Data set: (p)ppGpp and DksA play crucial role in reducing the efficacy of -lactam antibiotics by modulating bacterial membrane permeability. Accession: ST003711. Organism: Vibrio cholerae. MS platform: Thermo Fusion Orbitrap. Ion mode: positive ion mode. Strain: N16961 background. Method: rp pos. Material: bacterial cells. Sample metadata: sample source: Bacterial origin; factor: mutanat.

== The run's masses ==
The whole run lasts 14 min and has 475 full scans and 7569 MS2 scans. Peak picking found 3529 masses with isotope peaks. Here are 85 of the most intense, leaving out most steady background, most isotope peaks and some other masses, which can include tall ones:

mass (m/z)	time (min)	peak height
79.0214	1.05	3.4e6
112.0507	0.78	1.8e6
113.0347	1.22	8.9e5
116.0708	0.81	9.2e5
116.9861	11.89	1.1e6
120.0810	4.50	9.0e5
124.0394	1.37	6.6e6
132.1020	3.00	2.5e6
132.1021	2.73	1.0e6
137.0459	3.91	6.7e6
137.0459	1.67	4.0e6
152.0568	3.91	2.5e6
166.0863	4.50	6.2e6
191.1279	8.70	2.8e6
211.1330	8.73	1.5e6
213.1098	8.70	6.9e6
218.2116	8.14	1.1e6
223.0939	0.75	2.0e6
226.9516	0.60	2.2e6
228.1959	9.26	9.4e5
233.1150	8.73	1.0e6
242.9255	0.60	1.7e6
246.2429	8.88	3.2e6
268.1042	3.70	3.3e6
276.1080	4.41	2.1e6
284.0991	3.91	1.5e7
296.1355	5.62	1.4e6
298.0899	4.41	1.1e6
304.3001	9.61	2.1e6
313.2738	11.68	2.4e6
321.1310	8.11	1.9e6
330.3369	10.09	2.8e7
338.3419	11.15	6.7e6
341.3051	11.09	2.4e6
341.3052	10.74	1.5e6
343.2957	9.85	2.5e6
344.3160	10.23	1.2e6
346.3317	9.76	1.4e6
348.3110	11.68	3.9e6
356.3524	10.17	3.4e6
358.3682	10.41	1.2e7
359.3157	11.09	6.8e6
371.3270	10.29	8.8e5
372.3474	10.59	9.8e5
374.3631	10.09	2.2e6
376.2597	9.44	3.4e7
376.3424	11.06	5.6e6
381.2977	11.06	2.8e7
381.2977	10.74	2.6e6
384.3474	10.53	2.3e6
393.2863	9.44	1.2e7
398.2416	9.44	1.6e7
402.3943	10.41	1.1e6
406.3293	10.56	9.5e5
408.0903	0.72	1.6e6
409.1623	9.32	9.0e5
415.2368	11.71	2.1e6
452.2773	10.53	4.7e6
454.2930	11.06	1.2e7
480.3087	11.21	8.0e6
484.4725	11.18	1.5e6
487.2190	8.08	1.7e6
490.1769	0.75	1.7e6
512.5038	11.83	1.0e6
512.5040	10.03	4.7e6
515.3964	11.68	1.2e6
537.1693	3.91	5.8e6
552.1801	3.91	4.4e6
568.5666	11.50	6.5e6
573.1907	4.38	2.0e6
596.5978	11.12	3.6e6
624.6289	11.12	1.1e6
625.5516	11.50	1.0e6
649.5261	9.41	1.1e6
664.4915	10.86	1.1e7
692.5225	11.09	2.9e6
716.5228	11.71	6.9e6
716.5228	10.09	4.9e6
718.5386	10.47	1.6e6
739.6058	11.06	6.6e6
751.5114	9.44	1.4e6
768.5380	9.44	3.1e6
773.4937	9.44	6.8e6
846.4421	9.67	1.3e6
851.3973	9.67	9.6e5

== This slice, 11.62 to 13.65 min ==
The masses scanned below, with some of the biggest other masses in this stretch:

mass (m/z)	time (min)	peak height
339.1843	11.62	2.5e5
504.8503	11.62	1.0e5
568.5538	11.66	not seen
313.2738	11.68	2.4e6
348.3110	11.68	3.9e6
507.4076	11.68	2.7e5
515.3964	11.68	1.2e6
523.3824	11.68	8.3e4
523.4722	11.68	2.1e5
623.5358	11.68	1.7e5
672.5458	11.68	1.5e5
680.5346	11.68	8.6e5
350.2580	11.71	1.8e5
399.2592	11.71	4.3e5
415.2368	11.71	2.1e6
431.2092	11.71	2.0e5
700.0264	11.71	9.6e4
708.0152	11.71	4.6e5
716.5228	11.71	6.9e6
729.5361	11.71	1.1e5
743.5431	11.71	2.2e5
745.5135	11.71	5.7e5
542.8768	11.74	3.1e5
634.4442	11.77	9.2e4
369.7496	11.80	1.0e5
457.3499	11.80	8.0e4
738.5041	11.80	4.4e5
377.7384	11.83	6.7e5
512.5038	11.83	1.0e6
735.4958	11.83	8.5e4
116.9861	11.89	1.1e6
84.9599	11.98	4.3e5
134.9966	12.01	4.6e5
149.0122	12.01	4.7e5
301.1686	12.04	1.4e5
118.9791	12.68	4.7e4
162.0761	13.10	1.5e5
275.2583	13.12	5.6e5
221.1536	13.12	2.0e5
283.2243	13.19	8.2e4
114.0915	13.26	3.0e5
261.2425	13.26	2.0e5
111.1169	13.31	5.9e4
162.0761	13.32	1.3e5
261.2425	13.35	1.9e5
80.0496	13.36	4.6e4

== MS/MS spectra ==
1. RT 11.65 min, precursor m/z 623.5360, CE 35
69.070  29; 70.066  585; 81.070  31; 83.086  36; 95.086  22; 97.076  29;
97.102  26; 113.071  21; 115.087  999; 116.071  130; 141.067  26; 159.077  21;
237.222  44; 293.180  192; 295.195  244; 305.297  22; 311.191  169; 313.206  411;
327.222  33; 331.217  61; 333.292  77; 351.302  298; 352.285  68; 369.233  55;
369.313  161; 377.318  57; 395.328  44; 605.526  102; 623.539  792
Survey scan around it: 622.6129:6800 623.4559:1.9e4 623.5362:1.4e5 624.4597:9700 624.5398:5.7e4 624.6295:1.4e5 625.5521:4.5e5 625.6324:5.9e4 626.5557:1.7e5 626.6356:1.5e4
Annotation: Ion C37H71N2O5+, likely [M+H]+ of C37H70N2O5; structure open. Class: Carboxylic acids and derivatives.
Peak formulas, by exact mass: 70.066: C4H8N+; 115.087: C5H11N2O+; 116.071: C5H10NO2+; 237.222: C16H29O+; 333.292: C21H37N2O+; 351.302: C21H39N2O2+; 369.313: C21H41N2O3+; 377.318: C23H41N2O2+; 395.328: C23H43N2O3+; 605.526: C37H69N2O4+; 623.539: precursor

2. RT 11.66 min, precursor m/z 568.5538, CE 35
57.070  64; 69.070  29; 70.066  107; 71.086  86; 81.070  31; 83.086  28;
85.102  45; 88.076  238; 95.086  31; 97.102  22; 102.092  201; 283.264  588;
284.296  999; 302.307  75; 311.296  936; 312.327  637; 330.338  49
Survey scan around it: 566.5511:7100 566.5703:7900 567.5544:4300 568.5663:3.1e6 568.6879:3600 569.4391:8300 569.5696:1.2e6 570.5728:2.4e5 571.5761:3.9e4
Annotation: Fragments with one fitting formula: 102.092 C5H12NO+, 88.076 C4H10NO+, 71.086 C5H11+, 70.066 C4H8N+, 57.070 C4H9+. Formula: undetermined. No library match.

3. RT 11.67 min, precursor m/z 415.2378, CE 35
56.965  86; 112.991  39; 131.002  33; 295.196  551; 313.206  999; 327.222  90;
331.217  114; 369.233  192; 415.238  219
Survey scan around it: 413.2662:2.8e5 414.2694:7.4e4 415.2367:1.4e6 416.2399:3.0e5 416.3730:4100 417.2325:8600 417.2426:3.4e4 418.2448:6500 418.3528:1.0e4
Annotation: Mass differences fit CH2O2 to 369.233. Candidate ion formulas, none certain: C18H41O6P2+, score 0.68. The first would be C18H40O6P2 as [M+H]+. Assuming C18H41O6P2+: fragments: 369.233 C17H39O4P2+, 331.217 C14H37O4P2+, 327.222 C15H37O3P2+, 313.206 C14H35O3P2+. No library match.

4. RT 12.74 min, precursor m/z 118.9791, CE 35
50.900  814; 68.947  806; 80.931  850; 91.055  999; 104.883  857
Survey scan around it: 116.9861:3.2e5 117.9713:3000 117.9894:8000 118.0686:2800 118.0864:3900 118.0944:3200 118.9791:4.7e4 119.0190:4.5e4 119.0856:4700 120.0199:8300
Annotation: Likely inorganic or metal-containing ion. The spectrum may be mixed.

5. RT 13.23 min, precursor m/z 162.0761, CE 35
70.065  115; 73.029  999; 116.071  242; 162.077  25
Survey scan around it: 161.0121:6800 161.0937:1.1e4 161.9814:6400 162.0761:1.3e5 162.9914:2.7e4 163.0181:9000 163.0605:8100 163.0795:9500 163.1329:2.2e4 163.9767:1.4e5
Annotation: Ion formula C6H12NO4+; adduct and structure open.
Peak formulas, by exact mass: 70.065: C4H8N+; 73.029: C3H5O2+; 116.071: C5H10NO2+; 162.077: precursor

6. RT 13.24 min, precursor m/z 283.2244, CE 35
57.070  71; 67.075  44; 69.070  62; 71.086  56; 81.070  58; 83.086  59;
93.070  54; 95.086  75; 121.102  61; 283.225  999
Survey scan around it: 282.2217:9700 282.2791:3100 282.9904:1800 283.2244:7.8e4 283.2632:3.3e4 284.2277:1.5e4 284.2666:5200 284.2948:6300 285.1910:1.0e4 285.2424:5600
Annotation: Ion C15H32NaO3+, likely [M+Na]+ of C15H32O3; structure open. Class: Organooxygen compounds. This ion alone may not settle the call.
Peak formulas, by exact mass: 57.070: C4H9+; 69.070: C5H9+; 71.086: C5H11+; 81.070: C6H9+; 83.086: C6H11+; 93.070: C7H9+; 95.086: C7H11+; 121.102: C9H13+; 283.225: precursor

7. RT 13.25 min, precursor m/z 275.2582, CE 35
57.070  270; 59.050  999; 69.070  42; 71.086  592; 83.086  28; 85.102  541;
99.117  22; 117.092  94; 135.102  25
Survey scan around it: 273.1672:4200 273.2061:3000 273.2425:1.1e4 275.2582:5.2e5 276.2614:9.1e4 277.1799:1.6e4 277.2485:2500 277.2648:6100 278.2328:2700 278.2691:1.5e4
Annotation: Ion C16H35O3+, likely [M+H]+ of C16H34O3; structure open.
Possible structures for C16H34O3 [M+H]+ (probability): 1-(1-decoxypropan-2-yloxy)propan-2-ol, CCCCCCCCCCOCC(C)OCC(C)O 11%; CC(C)CCCC(C)CCOCC(C)OCC(C)O (in silico) 8%; other 81%
Peak formulas, by exact mass: 57.070: C4H9+; 59.050: C3H7O+; 69.070: C5H9+; 71.086: C5H11+; 85.102: C6H13+; 117.092: C6H13O2+

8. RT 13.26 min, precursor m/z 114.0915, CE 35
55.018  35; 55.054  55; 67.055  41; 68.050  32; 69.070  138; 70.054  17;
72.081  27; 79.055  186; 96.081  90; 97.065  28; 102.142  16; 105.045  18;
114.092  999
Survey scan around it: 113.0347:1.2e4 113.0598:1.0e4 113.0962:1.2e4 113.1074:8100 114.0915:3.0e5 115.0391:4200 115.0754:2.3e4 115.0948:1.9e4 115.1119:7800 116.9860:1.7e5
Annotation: Ion formula C6H12NO+; adduct and structure open.
Peak formulas, by exact mass: 55.018: C3H3O+; 55.054: C4H7+; 67.055: C5H7+; 68.050: C4H6N+; 69.070: C5H9+; 72.081: C4H10N+; 79.055: C6H7+; 96.081: C6H10N+; 97.065: C6H9O+; 114.092: precursor

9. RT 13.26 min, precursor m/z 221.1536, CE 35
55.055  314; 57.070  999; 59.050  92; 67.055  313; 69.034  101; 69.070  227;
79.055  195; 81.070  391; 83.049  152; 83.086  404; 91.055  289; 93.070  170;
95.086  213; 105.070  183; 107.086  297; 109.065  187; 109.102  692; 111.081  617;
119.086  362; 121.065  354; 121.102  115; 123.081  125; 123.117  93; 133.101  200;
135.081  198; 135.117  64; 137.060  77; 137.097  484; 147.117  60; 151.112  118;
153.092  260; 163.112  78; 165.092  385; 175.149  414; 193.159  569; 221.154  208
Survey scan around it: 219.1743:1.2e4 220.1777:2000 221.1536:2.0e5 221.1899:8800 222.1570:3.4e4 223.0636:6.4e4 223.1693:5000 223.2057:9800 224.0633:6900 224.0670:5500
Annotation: Ion formula C14H21O2+; adduct and structure open.
Peak formulas, by exact mass: 55.055: C4H7+; 57.070: C4H9+; 59.050: C3H7O+; 67.055: C5H7+; 69.034: C4H5O+; 69.070: C5H9+; 79.055: C6H7+; 81.070: C6H9+; 83.049: C5H7O+; 83.086: C6H11+; 91.055: C7H7+; 93.070: C7H9+; 95.086: C7H11+; 105.070: C8H9+; 107.086: C8H11+; 109.065: C7H9O+; 109.102: C8H13+; 111.081: C7H11O+; 119.086: C9H11+; 121.065: C8H9O+; 121.102: C9H13+; 123.081: C8H11O+; 123.117: C9H15+; 133.101: C10H13+; 135.081: C9H11O+; 135.117: C10H15+; 137.060: C8H9O2+; 137.097: C9H13O+; 147.117: C11H15+; 151.112: C10H15O+; 153.092: C9H13O2+; 163.112: C11H15O+; 165.092: C10H13O2+; 175.149: C13H19+; 193.159: C13H21O+; 221.154: precursor

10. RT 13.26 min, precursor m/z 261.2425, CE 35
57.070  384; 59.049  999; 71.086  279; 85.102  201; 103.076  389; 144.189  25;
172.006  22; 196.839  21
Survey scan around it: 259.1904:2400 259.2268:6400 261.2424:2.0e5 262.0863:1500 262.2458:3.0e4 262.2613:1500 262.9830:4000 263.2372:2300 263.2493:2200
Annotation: Ion C15H33O3+, likely [M+H]+ of C15H32O3; structure open. Class: Organooxygen compounds.
Possible structures for C15H32O3 [M+H]+ (probability): 1-[2-(2-methoxyethoxy)ethoxy]decane, CCCCCCCCCCOCCOCCOC 45%; other 55%
Peak formulas, by exact mass: 57.070: C4H9+; 59.049: C3H7O+; 71.086: C5H11+; 85.102: C6H13+; 103.076: C5H11O2+

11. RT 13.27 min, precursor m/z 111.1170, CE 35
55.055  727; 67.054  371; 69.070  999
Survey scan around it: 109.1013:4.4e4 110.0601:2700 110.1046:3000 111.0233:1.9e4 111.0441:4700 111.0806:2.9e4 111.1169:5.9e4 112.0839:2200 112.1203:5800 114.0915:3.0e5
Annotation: Ion formula C8H15+; adduct and structure open.
Peak formulas, by exact mass: 55.055: C4H7+; 67.054: C5H7+; 69.070: C5H9+

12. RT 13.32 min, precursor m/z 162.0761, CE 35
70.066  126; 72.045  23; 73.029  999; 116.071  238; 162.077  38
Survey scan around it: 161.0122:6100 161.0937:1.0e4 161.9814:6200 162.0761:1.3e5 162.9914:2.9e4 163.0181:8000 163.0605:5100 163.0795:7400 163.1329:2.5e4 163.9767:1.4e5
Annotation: Ion formula C6H12NO4+; adduct and structure open.
Peak formulas, by exact mass: 70.066: C4H8N+; 73.029: C3H5O2+; 116.071: C5H10NO2+; 162.077: precursor

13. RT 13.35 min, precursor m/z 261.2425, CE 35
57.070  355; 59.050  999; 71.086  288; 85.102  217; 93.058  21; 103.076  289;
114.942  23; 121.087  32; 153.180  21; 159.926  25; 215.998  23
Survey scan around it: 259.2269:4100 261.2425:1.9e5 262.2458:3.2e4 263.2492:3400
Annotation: Ion C15H33O3+, likely [M+H]+ of C15H32O3; structure open. Class: Organooxygen compounds.
Possible structures for C15H32O3 [M+H]+ (probability): 1-[2-(2-methoxyethoxy)ethoxy]decane, CCCCCCCCCCOCCOCCOC 45%; other 55%
Peak formulas, by exact mass: 57.070: C4H9+; 59.050: C3H7O+; 71.086: C5H11+; 85.102: C6H13+; 103.076: C5H11O2+

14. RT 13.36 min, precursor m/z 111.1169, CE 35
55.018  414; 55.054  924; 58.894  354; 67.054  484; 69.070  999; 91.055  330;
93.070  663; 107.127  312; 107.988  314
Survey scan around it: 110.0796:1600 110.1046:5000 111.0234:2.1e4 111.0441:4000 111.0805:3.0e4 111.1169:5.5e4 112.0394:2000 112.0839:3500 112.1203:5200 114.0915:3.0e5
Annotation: Ion formula C8H15+; adduct and structure open.
Peak formulas, by exact mass: 55.054: C4H7+; 67.054: C5H7+; 69.070: C5H9+

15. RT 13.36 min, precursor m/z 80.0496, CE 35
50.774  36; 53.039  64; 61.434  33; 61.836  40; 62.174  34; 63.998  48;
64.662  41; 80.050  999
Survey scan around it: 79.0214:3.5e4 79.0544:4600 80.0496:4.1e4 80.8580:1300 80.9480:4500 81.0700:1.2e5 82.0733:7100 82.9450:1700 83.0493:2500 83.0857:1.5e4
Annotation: Tentative composition C5H6N+.

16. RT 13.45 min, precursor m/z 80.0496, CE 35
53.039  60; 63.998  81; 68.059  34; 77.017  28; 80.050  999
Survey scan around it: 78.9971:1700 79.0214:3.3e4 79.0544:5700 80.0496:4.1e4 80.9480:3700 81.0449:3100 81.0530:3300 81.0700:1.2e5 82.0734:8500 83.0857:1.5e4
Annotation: Tentative composition C5H6N+.

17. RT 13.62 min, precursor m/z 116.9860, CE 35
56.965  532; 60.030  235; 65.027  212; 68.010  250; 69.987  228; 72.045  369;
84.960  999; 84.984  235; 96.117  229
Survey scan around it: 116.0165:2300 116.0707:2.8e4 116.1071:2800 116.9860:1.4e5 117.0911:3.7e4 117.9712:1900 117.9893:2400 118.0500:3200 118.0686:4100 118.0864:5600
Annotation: Likely inorganic or metal-containing ion.

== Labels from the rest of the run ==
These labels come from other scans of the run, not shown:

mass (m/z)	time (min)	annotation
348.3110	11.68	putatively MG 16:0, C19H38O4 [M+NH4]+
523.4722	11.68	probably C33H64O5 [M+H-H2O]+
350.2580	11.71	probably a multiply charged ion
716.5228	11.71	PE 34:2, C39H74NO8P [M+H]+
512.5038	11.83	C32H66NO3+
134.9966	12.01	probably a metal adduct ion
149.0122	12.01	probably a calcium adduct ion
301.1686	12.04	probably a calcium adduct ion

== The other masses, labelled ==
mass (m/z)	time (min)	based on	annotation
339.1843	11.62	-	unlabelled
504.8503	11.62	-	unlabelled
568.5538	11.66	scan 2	unlabelled
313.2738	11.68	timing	probably [M+H-H2O]+ of the molecule that gives 348.3110 (putatively MG 16:0)
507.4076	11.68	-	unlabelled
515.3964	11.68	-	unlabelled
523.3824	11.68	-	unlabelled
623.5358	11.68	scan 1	probably C37H70N2O5 [M+H]+
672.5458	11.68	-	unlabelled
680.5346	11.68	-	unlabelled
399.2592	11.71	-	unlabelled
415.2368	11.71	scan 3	unlabelled
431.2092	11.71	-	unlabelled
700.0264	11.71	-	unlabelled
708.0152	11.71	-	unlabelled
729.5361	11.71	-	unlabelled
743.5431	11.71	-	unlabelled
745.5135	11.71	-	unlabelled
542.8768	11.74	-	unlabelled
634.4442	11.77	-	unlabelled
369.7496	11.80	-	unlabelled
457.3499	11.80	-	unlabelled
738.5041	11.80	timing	probably [M+Na]+ of the molecule that gives 716.5228 (PE 34:2)
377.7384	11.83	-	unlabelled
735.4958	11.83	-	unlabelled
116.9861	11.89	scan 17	probably an inorganic or metal-containing ion
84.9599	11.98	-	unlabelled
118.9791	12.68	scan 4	probably an inorganic or metal-containing ion
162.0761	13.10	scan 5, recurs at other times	C6H12NO4+ (perhaps background, or a peak's tail)
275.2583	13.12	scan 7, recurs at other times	probably C16H34O3 [M+H]+ (perhaps background, or a peak's tail)
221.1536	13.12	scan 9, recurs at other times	C14H21O2+ (perhaps background, or a peak's tail)
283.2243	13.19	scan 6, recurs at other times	probably C15H32O3 [M+Na]+ (perhaps background, or a peak's tail)
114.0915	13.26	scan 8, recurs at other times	C6H12NO+ (perhaps background, or a peak's tail)
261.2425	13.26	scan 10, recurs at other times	probably C15H32O3 [M+H]+ (perhaps background, or a peak's tail)
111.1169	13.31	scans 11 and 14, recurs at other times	C8H15+ (perhaps background, or a peak's tail)
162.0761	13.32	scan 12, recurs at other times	C6H12NO4+ (perhaps background, or a peak's tail)
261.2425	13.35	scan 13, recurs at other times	probably C15H32O3 [M+H]+ (perhaps background, or a peak's tail)
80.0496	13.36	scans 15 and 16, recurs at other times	tentatively C5H6N+ (perhaps background, or a peak's tail)

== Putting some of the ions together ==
- At 11.68 min, 2 masses probably come from one molecule, putatively MG 16:0 (C19H38O4): 348.3110 [M+NH4]+ and 313.2738 [M+H-H2O]+.
- At 11.71 min, 2 masses probably come from one molecule, PE 34:2 (C39H74NO8P): 716.5228 [M+H]+ and 738.5041 [M+Na]+.